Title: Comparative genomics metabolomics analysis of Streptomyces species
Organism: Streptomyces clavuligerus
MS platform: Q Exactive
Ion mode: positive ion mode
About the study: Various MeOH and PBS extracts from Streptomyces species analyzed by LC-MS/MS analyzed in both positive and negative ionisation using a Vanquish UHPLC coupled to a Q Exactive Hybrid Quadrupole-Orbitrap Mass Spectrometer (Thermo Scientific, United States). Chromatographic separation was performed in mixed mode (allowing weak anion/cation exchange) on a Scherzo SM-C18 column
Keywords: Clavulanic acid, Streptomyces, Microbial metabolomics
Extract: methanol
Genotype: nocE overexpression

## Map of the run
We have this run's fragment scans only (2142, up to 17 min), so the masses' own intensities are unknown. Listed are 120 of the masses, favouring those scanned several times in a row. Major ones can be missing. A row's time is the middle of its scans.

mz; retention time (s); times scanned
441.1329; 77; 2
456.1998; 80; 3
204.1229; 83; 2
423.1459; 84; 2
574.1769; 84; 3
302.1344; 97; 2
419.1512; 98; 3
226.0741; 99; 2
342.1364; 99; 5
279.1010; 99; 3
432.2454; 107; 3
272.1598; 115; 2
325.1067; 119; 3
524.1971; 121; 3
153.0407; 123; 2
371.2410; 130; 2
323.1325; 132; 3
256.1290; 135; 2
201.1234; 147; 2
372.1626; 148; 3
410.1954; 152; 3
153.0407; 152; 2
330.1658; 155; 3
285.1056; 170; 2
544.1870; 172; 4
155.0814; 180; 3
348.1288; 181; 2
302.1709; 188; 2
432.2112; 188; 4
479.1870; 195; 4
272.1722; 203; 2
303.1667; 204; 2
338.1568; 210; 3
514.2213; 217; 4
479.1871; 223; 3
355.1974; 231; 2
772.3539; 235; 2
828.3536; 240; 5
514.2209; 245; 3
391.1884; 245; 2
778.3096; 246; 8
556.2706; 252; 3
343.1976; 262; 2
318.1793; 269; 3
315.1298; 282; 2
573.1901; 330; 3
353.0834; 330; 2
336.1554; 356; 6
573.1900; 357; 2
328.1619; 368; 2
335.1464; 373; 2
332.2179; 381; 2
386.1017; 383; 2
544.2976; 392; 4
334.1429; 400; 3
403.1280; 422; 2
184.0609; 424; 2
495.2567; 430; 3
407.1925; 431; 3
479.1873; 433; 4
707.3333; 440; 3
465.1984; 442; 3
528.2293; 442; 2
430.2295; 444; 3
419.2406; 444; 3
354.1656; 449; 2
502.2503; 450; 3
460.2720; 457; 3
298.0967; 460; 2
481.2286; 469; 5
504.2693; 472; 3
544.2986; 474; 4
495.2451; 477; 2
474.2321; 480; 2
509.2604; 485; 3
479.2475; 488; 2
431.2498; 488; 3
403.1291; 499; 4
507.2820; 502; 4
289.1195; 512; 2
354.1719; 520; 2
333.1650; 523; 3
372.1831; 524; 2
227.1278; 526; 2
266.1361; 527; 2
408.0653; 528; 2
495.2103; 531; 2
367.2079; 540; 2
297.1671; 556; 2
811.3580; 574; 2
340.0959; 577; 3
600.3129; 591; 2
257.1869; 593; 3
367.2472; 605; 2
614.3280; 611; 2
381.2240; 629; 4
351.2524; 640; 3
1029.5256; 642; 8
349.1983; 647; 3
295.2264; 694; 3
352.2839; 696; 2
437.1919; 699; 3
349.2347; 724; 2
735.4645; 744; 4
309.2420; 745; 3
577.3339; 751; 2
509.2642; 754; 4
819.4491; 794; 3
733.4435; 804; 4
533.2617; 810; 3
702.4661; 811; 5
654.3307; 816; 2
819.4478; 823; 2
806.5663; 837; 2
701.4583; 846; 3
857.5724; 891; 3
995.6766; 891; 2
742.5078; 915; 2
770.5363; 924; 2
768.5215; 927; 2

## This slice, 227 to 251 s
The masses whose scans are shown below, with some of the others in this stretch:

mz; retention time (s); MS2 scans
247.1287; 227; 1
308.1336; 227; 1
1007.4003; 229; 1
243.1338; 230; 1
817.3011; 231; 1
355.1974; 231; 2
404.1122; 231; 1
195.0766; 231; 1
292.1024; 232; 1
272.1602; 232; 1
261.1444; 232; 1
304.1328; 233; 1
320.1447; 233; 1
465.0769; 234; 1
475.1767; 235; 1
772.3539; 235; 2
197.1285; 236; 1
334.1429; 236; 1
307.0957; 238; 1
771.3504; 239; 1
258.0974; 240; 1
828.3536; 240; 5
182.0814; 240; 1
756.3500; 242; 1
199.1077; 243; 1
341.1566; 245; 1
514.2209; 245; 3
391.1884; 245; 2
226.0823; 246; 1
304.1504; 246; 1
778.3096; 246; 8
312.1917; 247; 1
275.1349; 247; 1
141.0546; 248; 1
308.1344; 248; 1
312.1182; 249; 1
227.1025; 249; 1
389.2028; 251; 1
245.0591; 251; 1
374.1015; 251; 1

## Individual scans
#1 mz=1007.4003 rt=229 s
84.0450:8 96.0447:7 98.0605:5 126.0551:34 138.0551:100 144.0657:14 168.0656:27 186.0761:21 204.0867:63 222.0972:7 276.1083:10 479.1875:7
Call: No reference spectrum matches. No confident formula. Fragments with one fitting formula: 168.0656 C8H10NO3+, 144.0657 C6H10NO3+, 138.0551 C7H8NO2+, 126.0551 C6H8NO2+, 96.0447 C5H6NO+, 84.0450 C4H6NO+.

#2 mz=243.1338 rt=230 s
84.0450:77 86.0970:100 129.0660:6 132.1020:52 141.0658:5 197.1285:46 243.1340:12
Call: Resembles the [M+H]+ spectrum of Pyroglutamylvaline (CC(C)C(NC(=O)C1CCC(=O)N1)C(=O)O, m/z 229.1183); the precursor differs by +CH2. Formula C11H18N2O4, [M+H]+. Likely change: one more CH2 (methylated form or homolog). The scaffold is a hypothesis.
Annotated peaks: m/z 84.0450 C4H6NO+; m/z 86.0970 C5H12N+; m/z 129.0660 C5H9N2O2+; m/z 132.1020 C6H14NO2+; m/z 197.1285 C10H17N2O2+; m/z 243.1340 precursor

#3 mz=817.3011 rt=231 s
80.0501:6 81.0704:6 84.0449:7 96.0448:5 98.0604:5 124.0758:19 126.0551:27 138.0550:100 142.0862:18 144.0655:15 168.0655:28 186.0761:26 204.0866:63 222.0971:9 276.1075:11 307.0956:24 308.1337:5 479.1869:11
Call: Tentative composition C39H49N2O17+. (p = 0.51).
Annotated peaks: m/z 80.0501 C5H6N+; m/z 81.0704 C6H9+; m/z 84.0449 C4H6NO+; m/z 96.0448 C5H6NO+; m/z 98.0604 C5H8NO+; m/z 124.0758 C7H10NO+; m/z 126.0551 C6H8NO2+; m/z 138.0550 C7H8NO2+; m/z 142.0862 C7H12NO2+; m/z 144.0655 C6H10NO3+; m/z 168.0655 C8H10NO3+; m/z 186.0761 C8H12NO4+; m/z 204.0866 C8H14NO5+; m/z 222.0971 C8H16NO6+; m/z 276.1075 C11H18NO7+; m/z 308.1337 C12H22NO8+; m/z 479.1869 C19H31N2O12+

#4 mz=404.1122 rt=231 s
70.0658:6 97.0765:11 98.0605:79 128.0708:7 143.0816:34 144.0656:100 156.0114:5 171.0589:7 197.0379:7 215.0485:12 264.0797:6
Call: Likely formula C15H21N3O8S ([M+H]+, ion C15H22N3O8S+). (p = 0.99).
Ranked candidates for C15H21N3O8S [M+H]+: 0.44 COC1(NC(=O)CCCC(N)C(=O)O)C(=O)N2C(C(=O)O)=C(CO)CSC21; 0.56 not listed
Annotated peaks: m/z 70.0658 C4H8N+; m/z 97.0765 C5H9N2+; m/z 98.0605 C5H8NO+; m/z 128.0708 C6H10NO2+; m/z 143.0816 C6H11N2O2+; m/z 144.0656 C6H10NO3+; m/z 156.0114 C6H6NO2S+; m/z 171.0589 C7H11N2OS+; m/z 197.0379 C8H9N2O2S+; m/z 215.0485 C8H11N2O3S+

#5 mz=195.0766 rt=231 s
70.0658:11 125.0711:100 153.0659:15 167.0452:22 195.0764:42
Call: The ion is C9H11N2O3+. (p = 0.98).
Ranked candidates for C9H12N2O4 [M+H-H2O]+: 0.26 O=C(O)CC1NC(=O)C2CCCN2C1=O; 0.74 not listed
Annotated peaks: m/z 70.0658 C4H8N+; m/z 125.0711 C6H9N2O+; m/z 153.0659 C7H9N2O2+; m/z 167.0452 C7H7N2O3+; m/z 195.0764 precursor

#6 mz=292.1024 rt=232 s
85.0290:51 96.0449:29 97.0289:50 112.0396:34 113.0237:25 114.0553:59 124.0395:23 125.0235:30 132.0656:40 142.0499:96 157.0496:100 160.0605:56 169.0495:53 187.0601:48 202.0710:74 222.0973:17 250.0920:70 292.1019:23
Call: The ion is C11H18NO8+. (p = 1.00).
Annotated peaks: m/z 85.0290 C4H5O2+; m/z 96.0449 C5H6NO+; m/z 97.0289 C5H5O2+; m/z 112.0396 C5H6NO2+; m/z 113.0237 C5H5O3+; m/z 114.0553 C5H8NO2+; m/z 124.0395 C6H6NO2+; m/z 125.0235 C6H5O3+; m/z 132.0656 C5H10NO3+; m/z 142.0499 C6H8NO3+; m/z 157.0496 C7H9O4+; m/z 160.0605 C6H10NO4+; m/z 169.0495 C8H9O4+; m/z 187.0601 C8H11O5+; m/z 202.0710 C8H12NO5+; m/z 222.0973 C8H16NO6+; m/z 250.0920 C9H16NO7+; m/z 292.1019 precursor

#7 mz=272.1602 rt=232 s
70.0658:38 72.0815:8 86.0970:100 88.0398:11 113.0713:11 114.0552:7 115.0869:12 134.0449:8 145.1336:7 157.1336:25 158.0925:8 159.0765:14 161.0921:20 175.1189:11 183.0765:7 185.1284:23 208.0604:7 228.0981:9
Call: Tentative composition C12H22N3O4+. Another ion of the same compound would help confirm this. (p = 0.74).
Annotated peaks: m/z 70.0658 C4H8N+; m/z 72.0815 C4H10N+; m/z 86.0970 C5H12N+; m/z 88.0398 C3H6NO2+; m/z 113.0713 C5H9N2O+; m/z 114.0552 C5H8NO2+; m/z 115.0869 C5H11N2O+; m/z 134.0449 C4H8NO4+; m/z 145.1336 C7H17N2O+; m/z 157.1336 C8H17N2O+; m/z 158.0925 C6H12N3O2+; m/z 159.0765 C6H11N2O3+; m/z 161.0921 C6H13N2O3+; m/z 183.0765 C8H11N2O3+; m/z 185.1284 C9H17N2O2+; m/z 228.0981 C9H14N3O4+

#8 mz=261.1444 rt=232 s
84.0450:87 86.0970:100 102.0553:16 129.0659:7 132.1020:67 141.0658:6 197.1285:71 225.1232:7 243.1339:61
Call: Likely formula C11H20N2O5 ([M+H]+, ion C11H21N2O5+). (p = 0.98). Class: Carboxylic acids and derivatives.
Ranked candidates for C11H20N2O5 [M+H]+: 0.43 glutamylisoleucine, CCC(C)C(NC(=O)C(N)CCC(=O)O)C(=O)O; 0.03 Glu-Leu, CC(C)CC(NC(=O)C(N)CCC(=O)O)C(=O)O; 0.03 gamma-Glu-Ile, CCC(C)C(NC(=O)CCC(N)C(=O)O)C(=O)O; 0.51 not listed
Annotated peaks: m/z 84.0450 C4H6NO+; m/z 86.0970 C5H12N+; m/z 102.0553 C4H8NO2+; m/z 129.0659 C5H9N2O2+; m/z 132.1020 C6H14NO2+; m/z 141.0658 C6H9N2O2+; m/z 197.1285 C10H17N2O2+; m/z 225.1232 C11H17N2O3+; m/z 243.1339 C11H19N2O4+

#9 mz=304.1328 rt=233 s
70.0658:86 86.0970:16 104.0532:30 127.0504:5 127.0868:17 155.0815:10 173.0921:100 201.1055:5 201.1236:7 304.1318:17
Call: Likely formula C12H21N3O4S ([M+H]+, ion C12H22N3O4S+). (p = 0.90).
Annotated peaks: m/z 70.0658 C4H8N+; m/z 86.0970 C5H12N+; m/z 104.0532 C4H10NS+; m/z 127.0504 C5H7N2O2+; m/z 127.0868 C6H11N2O+; m/z 155.0815 C7H11N2O2+; m/z 173.0921 C7H13N2O3+; m/z 201.1055 C9H17N2OS+; m/z 201.1236 C9H17N2O3+; m/z 304.1318 precursor

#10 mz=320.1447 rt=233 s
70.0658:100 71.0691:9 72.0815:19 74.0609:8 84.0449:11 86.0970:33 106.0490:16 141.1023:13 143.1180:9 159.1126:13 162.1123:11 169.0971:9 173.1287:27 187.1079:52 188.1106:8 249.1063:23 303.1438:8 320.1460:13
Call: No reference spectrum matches. No confident formula. Fragments with one fitting formula: 173.1287 C8H17N2O2+, 169.0971 C8H13N2O2+, 143.1180 C7H15N2O+, 141.1023 C7H13N2O+, 86.0970 C5H12N+, 84.0449 C4H6NO+, 72.0815 C4H10N+. Commonly read as 86.0970 (leucine or isoleucine immonium), though other structures fit.

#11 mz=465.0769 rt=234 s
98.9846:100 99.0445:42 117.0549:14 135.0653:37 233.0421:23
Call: The ion is C10H27O16P2+. (p = 0.99). Class: Organic phosphoric acids and derivatives.
Annotated peaks: m/z 98.9846 H4O4P+; m/z 99.0445 C5H7O2+; m/z 117.0549 C5H9O3+; m/z 135.0653 C5H11O4+; m/z 233.0421 C5H14O8P+

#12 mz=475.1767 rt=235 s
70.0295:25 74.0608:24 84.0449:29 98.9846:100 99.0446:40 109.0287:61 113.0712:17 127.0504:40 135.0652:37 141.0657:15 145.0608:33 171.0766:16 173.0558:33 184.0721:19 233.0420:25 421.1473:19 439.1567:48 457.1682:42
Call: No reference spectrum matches. No confident formula. Precursor loses H2O to 457.1682, 2 H2O to 439.1567, 3 H2O to 421.1473. Fragments with one fitting formula: 173.0558 C6H9N2O4+, 171.0766 C7H11N2O3+, 145.0608 C5H9N2O3+, 141.0657 C6H9N2O2+, 135.0652 C5H11O4+, 127.0504 C5H7N2O2+, 113.0712 C5H9N2O+, 109.0287 C6H5O2+, 99.0446 C5H7O2+, 84.0449 C4H6NO+, 74.0608 C3H8NO+. Commonly read as 84.0449 (glutamate or glutamine fragment), though other structures fit.

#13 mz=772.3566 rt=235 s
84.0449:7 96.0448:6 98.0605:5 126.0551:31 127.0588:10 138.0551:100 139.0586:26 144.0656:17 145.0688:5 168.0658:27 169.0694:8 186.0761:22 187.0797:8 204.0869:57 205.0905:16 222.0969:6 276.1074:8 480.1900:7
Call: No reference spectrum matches. No confident formula. Fragments with one fitting formula: 168.0658 C8H10NO3+, 144.0656 C6H10NO3+, 138.0551 C7H8NO2+, 126.0551 C6H8NO2+, 98.0605 C5H8NO+, 96.0448 C5H6NO+, 84.0449 C4H6NO+.

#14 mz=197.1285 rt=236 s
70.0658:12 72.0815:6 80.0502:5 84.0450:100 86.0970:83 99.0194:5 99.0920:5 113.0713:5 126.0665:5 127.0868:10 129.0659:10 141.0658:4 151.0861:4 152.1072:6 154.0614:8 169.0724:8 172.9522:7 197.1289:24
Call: The ion is C10H17N2O2+. (p = 0.93). Class: Carboxylic acids and derivatives.
Annotated peaks: m/z 70.0658 C4H8N+; m/z 72.0815 C4H10N+; m/z 80.0502 C5H6N+; m/z 84.0450 C4H6NO+; m/z 86.0970 C5H12N+; m/z 99.0194 C3H3N2O2+; m/z 99.0920 C5H11N2+; m/z 113.0713 C5H9N2O+; m/z 127.0868 C6H11N2O+; m/z 129.0659 C5H9N2O2+; m/z 141.0658 C6H9N2O2+; m/z 151.0861 C8H11N2O+; m/z 152.1072 C9H14NO+; m/z 197.1289 precursor

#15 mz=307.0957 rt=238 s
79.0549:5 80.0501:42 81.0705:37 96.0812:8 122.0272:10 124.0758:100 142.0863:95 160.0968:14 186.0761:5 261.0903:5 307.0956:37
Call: Likely formula C11H18N2O6S ([M+H]+, ion C11H19N2O6S+). (p = 0.87). Class: Carboxylic acids and derivatives.
Annotated peaks: m/z 79.0549 C6H7+; m/z 80.0501 C5H6N+; m/z 81.0705 C6H9+; m/z 96.0812 C6H10N+; m/z 122.0272 C3H8NO2S+; m/z 124.0758 C7H10NO+; m/z 142.0863 C7H12NO2+; m/z 160.0968 C7H14NO3+; m/z 186.0761 C8H12NO4+; m/z 261.0903 C10H17N2O4S+; m/z 307.0956 precursor

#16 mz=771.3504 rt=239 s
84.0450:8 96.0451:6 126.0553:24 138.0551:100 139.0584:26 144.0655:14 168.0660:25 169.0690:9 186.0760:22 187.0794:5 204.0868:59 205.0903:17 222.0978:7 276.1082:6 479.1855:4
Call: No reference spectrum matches. No confident formula. Fragments with one fitting formula: 168.0660 C8H10NO3+, 144.0655 C6H10NO3+, 138.0551 C7H8NO2+, 126.0553 C6H8NO2+, 96.0451 C5H6NO+, 84.0450 C4H6NO+.

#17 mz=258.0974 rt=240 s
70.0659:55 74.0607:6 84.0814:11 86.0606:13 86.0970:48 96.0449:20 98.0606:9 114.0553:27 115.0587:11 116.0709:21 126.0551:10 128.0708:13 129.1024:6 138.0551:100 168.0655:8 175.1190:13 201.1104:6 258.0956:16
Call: The ion is C11H16NO6+. (p = 0.93).
Annotated peaks: m/z 70.0659 C4H8N+; m/z 74.0607 C3H8NO+; m/z 84.0814 C5H10N+; m/z 86.0606 C4H8NO+; m/z 86.0970 C5H12N+; m/z 96.0449 C5H6NO+; m/z 98.0606 C5H8NO+; m/z 114.0553 C5H8NO2+; m/z 116.0709 C5H10NO2+; m/z 126.0551 C6H8NO2+; m/z 128.0708 C6H10NO2+; m/z 138.0551 C7H8NO2+; m/z 168.0655 C8H10NO3+; m/z 258.0956 precursor

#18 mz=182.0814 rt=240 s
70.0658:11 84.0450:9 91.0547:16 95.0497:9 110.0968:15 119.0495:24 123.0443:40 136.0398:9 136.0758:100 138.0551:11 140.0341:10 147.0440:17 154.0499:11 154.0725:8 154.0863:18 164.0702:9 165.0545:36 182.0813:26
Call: C9H11NO3, [M+H]+: Tyrosine or an isomer (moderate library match). NC(Cc1ccc(O)cc1)C(=O)O.
Annotated peaks: m/z 91.0547 C7H7+; m/z 95.0497 C6H7O+; m/z 119.0495 C8H7O+; m/z 123.0443 C7H7O2+; m/z 136.0758 C8H10NO+; m/z 147.0440 C9H7O2+; m/z 165.0545 C9H9O3+; m/z 182.0813 precursor

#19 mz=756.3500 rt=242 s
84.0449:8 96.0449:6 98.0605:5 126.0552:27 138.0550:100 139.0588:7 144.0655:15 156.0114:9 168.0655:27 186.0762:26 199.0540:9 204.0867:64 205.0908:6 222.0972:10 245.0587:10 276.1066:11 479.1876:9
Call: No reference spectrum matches. No confident formula. Fragments with one fitting formula: 168.0655 C8H10NO3+, 144.0655 C6H10NO3+, 138.0550 C7H8NO2+, 126.0552 C6H8NO2+, 98.0605 C5H8NO+, 96.0449 C5H6NO+, 84.0449 C4H6NO+.

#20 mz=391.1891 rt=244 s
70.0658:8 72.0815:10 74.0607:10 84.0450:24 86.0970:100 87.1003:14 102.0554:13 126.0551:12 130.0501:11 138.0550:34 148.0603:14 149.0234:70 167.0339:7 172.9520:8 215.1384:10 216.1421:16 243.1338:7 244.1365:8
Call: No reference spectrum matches. Ranked ion formulas (unconfirmed): C17H31N2O6S+, score 0.52. If C17H31N2O6S+: assigned product ions: 244.1365 C12H22NO2S+, 243.1338 C11H19N2O4+, 216.1421 C11H22NOS+, 167.0339 C8H7O4+, 149.0234 C8H5O3+, 148.0603 C5H10NO4+, 138.0550 C7H8NO2+, 130.0501 C5H8NO3+, 126.0551 C6H8NO2+, 102.0554 C4H8NO2+, 86.0970 C5H12N+, 84.0450 C4H6NO+, 74.0607 C3H8NO+, 72.0815 C4H10N+, 70.0658 C4H8N+.

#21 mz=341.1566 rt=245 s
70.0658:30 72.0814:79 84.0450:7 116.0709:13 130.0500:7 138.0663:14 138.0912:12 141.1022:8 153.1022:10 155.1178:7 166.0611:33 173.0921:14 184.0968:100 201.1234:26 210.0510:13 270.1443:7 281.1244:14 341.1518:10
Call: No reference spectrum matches. Ranked ion formulas (unconfirmed): C13H21N6O5+, score 0.63. The first would be C13H20N6O5 as [M+H]+. If C13H21N6O5+: fragments: 281.1244 C12H17N4O4+, 210.0510 C8H8N3O4+, 201.1234 C9H17N2O3+, 184.0968 C9H14NO3+, 173.0921 C7H13N2O3+, 166.0611 C7H8N3O2+, 155.1178 C8H15N2O+, 153.1022 C8H13N2O+, 141.1022 C7H13N2O+, 138.0912 C8H12NO+, 138.0663 C6H8N3O+, 130.0500 C5H8NO3+, 116.0709 C5H10NO2+, 84.0450 C4H6NO+, 72.0814 C4H10N+, 70.0658 C4H8N+.

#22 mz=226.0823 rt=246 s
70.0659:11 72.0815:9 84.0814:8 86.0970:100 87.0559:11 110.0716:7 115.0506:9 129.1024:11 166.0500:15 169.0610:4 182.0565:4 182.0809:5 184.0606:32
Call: Likely formula C9H11N3O4 ([M+H]+, ion C9H12N3O4+).

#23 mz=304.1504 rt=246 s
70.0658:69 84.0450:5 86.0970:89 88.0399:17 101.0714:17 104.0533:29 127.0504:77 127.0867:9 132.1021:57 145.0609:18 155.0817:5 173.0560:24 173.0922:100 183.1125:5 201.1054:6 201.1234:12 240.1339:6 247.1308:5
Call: Likely formula C12H21N3O6 ([M+H]+, ion C12H22N3O6+). (p = 1.00).
Ranked candidates for C12H21N3O6 [M+H]+: 0.09 Gly-Asp-Ile, CCC(C)C(NC(=O)C(CC(=O)O)NC(=O)CN)C(=O)O; 0.07 Gly-Asp-Leu, CC(C)CC(NC(=O)C(CC(=O)O)NC(=O)CN)C(=O)O; 0.84 not listed
Annotated peaks: m/z 70.0658 C4H8N+; m/z 84.0450 C4H6NO+; m/z 86.0970 C5H12N+; m/z 88.0399 C3H6NO2+; m/z 101.0714 C4H9N2O+; m/z 127.0504 C5H7N2O2+; m/z 127.0867 C6H11N2O+; m/z 132.1021 C6H14NO2+; m/z 145.0609 C5H9N2O3+; m/z 155.0817 C7H11N2O2+; m/z 173.0560 C6H9N2O4+; m/z 173.0922 C7H13N2O3+; m/z 183.1125 C9H15N2O2+; m/z 201.1234 C9H17N2O3+; m/z 240.1339 C11H18N3O3+

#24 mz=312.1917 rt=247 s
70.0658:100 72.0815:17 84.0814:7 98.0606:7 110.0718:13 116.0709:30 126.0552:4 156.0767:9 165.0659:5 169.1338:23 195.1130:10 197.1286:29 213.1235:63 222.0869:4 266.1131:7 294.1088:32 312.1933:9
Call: Val-pro-pro, CC(C)C(N)C(=O)N1CCCC1C(=O)N1CCCC1C(=O)O or a close isomer (C15H25N3O4, [M+H]+). (p = 0.94). Class: Polypeptides.
Annotated peaks: m/z 70.0658 C4H8N+; m/z 72.0815 C4H10N+; m/z 84.0814 C5H10N+; m/z 98.0606 C5H8NO+; m/z 110.0718 C5H8N3+; m/z 116.0709 C5H10NO2+; m/z 126.0552 C6H8NO2+; m/z 156.0767 C6H10N3O2+; m/z 165.0659 C8H9N2O2+; m/z 169.1338 C9H17N2O+; m/z 195.1130 C10H15N2O2+; m/z 197.1286 C10H17N2O2+; m/z 213.1235 C10H17N2O3+; m/z 312.1933 precursor

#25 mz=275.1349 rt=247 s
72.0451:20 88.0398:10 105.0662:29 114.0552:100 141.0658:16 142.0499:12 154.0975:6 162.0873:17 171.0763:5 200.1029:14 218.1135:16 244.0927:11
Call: Likely formula C10H18N4O5 ([M+H]+, ion C10H19N4O5+). (p = 0.99).
Annotated peaks: m/z 72.0451 C3H6NO+; m/z 88.0398 C3H6NO2+; m/z 105.0662 C3H9N2O2+; m/z 114.0552 C5H8NO2+; m/z 141.0658 C6H9N2O2+; m/z 142.0499 C6H8NO3+; m/z 154.0975 C7H12N3O+; m/z 162.0873 C5H12N3O3+; m/z 171.0763 C7H11N2O3+; m/z 200.1029 C8H14N3O3+; m/z 218.1135 C8H16N3O4+; m/z 244.0927 C9H14N3O5+

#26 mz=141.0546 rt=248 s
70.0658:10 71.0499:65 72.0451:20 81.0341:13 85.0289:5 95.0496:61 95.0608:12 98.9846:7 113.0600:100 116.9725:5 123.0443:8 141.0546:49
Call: The ion is C7H9O3+. (p = 0.99).
Annotated peaks: m/z 71.0499 C4H7O+; m/z 81.0341 C5H5O+; m/z 85.0289 C4H5O2+; m/z 95.0496 C6H7O+; m/z 113.0600 C6H9O2+; m/z 123.0443 C7H7O2+; m/z 141.0546 precursor

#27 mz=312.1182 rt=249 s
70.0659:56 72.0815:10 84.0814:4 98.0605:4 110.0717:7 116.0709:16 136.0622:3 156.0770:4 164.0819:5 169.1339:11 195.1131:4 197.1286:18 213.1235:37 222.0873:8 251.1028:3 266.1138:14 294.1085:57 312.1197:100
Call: Tentative composition C13H18N3O6+. (p = 0.61).
Annotated peaks: m/z 70.0659 C4H8N+; m/z 72.0815 C4H10N+; m/z 84.0814 C5H10N+; m/z 98.0605 C5H8NO+; m/z 110.0717 C5H8N3+; m/z 116.0709 C5H10NO2+; m/z 156.0770 C6H10N3O2+; m/z 164.0819 C8H10N3O+; m/z 195.1131 C10H15N2O2+; m/z 197.1286 C10H17N2O2+; m/z 213.1235 C10H17N2O3+; m/z 222.0873 C10H12N3O3+; m/z 251.1028 C12H15N2O4+; m/z 266.1138 C12H16N3O4+; m/z 294.1085 C13H16N3O5+; m/z 312.1197 precursor

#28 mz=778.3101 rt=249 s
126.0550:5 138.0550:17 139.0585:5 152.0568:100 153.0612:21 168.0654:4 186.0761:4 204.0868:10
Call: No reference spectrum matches. No confident formula. Fragments with one fitting formula: 138.0550 C7H8NO2+, 126.0550 C6H8NO2+.

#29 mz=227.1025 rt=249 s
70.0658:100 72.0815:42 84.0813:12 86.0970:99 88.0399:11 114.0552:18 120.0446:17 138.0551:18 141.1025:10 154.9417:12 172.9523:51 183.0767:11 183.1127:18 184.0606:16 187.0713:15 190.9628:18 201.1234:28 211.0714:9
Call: Likely formula C10H14N2O4 ([M+H]+, ion C10H15N2O4+). (p = 0.71). Class: Carboxylic acids and derivatives.
Annotated peaks: m/z 70.0658 C4H8N+; m/z 72.0815 C4H10N+; m/z 84.0813 C5H10N+; m/z 86.0970 C5H12N+; m/z 88.0399 C3H6NO2+; m/z 114.0552 C5H8NO2+; m/z 120.0446 C7H6NO+; m/z 138.0551 C7H8NO2+; m/z 141.1025 C7H13N2O+; m/z 183.0767 C8H11N2O3+; m/z 183.1127 C9H15N2O2+; m/z 184.0606 C8H10NO4+; m/z 187.0713 C7H11N2O4+; m/z 211.0714 C9H11N2O4+

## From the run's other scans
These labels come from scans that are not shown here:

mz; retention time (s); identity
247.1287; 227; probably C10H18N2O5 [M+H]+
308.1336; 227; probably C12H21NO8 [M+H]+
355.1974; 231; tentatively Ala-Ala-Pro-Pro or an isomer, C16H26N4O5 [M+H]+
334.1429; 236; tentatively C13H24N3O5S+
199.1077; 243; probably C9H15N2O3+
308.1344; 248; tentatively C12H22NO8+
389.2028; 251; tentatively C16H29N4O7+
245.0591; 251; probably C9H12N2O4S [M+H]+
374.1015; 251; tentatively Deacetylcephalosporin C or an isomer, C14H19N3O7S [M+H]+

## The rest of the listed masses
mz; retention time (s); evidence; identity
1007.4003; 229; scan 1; no label
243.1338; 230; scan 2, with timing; probably [M+H-H2O]+ of the molecule that gives 261.1444 (C11H20N2O5)
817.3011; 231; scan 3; tentatively C39H49N2O17+
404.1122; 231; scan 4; probably C15H21N3O8S [M+H]+
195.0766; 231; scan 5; C9H11N2O3+
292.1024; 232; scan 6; C11H18NO8+
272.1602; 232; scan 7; tentatively C12H22N3O4+
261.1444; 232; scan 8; probably C11H20N2O5 [M+H]+
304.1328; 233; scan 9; probably C12H21N3O4S [M+H]+
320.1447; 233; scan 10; no label
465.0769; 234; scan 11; C10H27O16P2+
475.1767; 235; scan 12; no label
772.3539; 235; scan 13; no label
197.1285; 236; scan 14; C10H17N2O2+
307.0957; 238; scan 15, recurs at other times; probably C11H18N2O6S [M+H]+ (perhaps background, or a peak's tail)
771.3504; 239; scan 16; no label
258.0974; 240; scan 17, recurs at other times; C11H16NO6+ (perhaps background, or a peak's tail)
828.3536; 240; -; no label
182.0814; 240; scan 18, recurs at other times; tentatively Tyrosine or an isomer, C9H11NO3 [M+H]+ (perhaps background, or a peak's tail)
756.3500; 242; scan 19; no label
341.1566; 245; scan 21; no label
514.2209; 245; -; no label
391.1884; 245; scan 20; no label
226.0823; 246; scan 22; probably C9H11N3O4 [M+H]+
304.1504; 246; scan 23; probably C12H21N3O6 [M+H]+
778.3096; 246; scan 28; no label
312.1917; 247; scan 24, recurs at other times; Val-pro-pro or an isomer, C15H25N3O4 [M+H]+ (perhaps background, or a peak's tail)
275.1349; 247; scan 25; probably C10H18N4O5 [M+H]+
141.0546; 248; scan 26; C7H9O3+
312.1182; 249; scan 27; tentatively C13H18N3O6+
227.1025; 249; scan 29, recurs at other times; probably C10H14N2O4 [M+H]+ (perhaps background, or a peak's tail)

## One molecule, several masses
- At 232 s, 2 masses probably come from one molecule, C11H20N2O5: 261.1444 [M+H]+ and 243.1338 [M+H-H2O]+.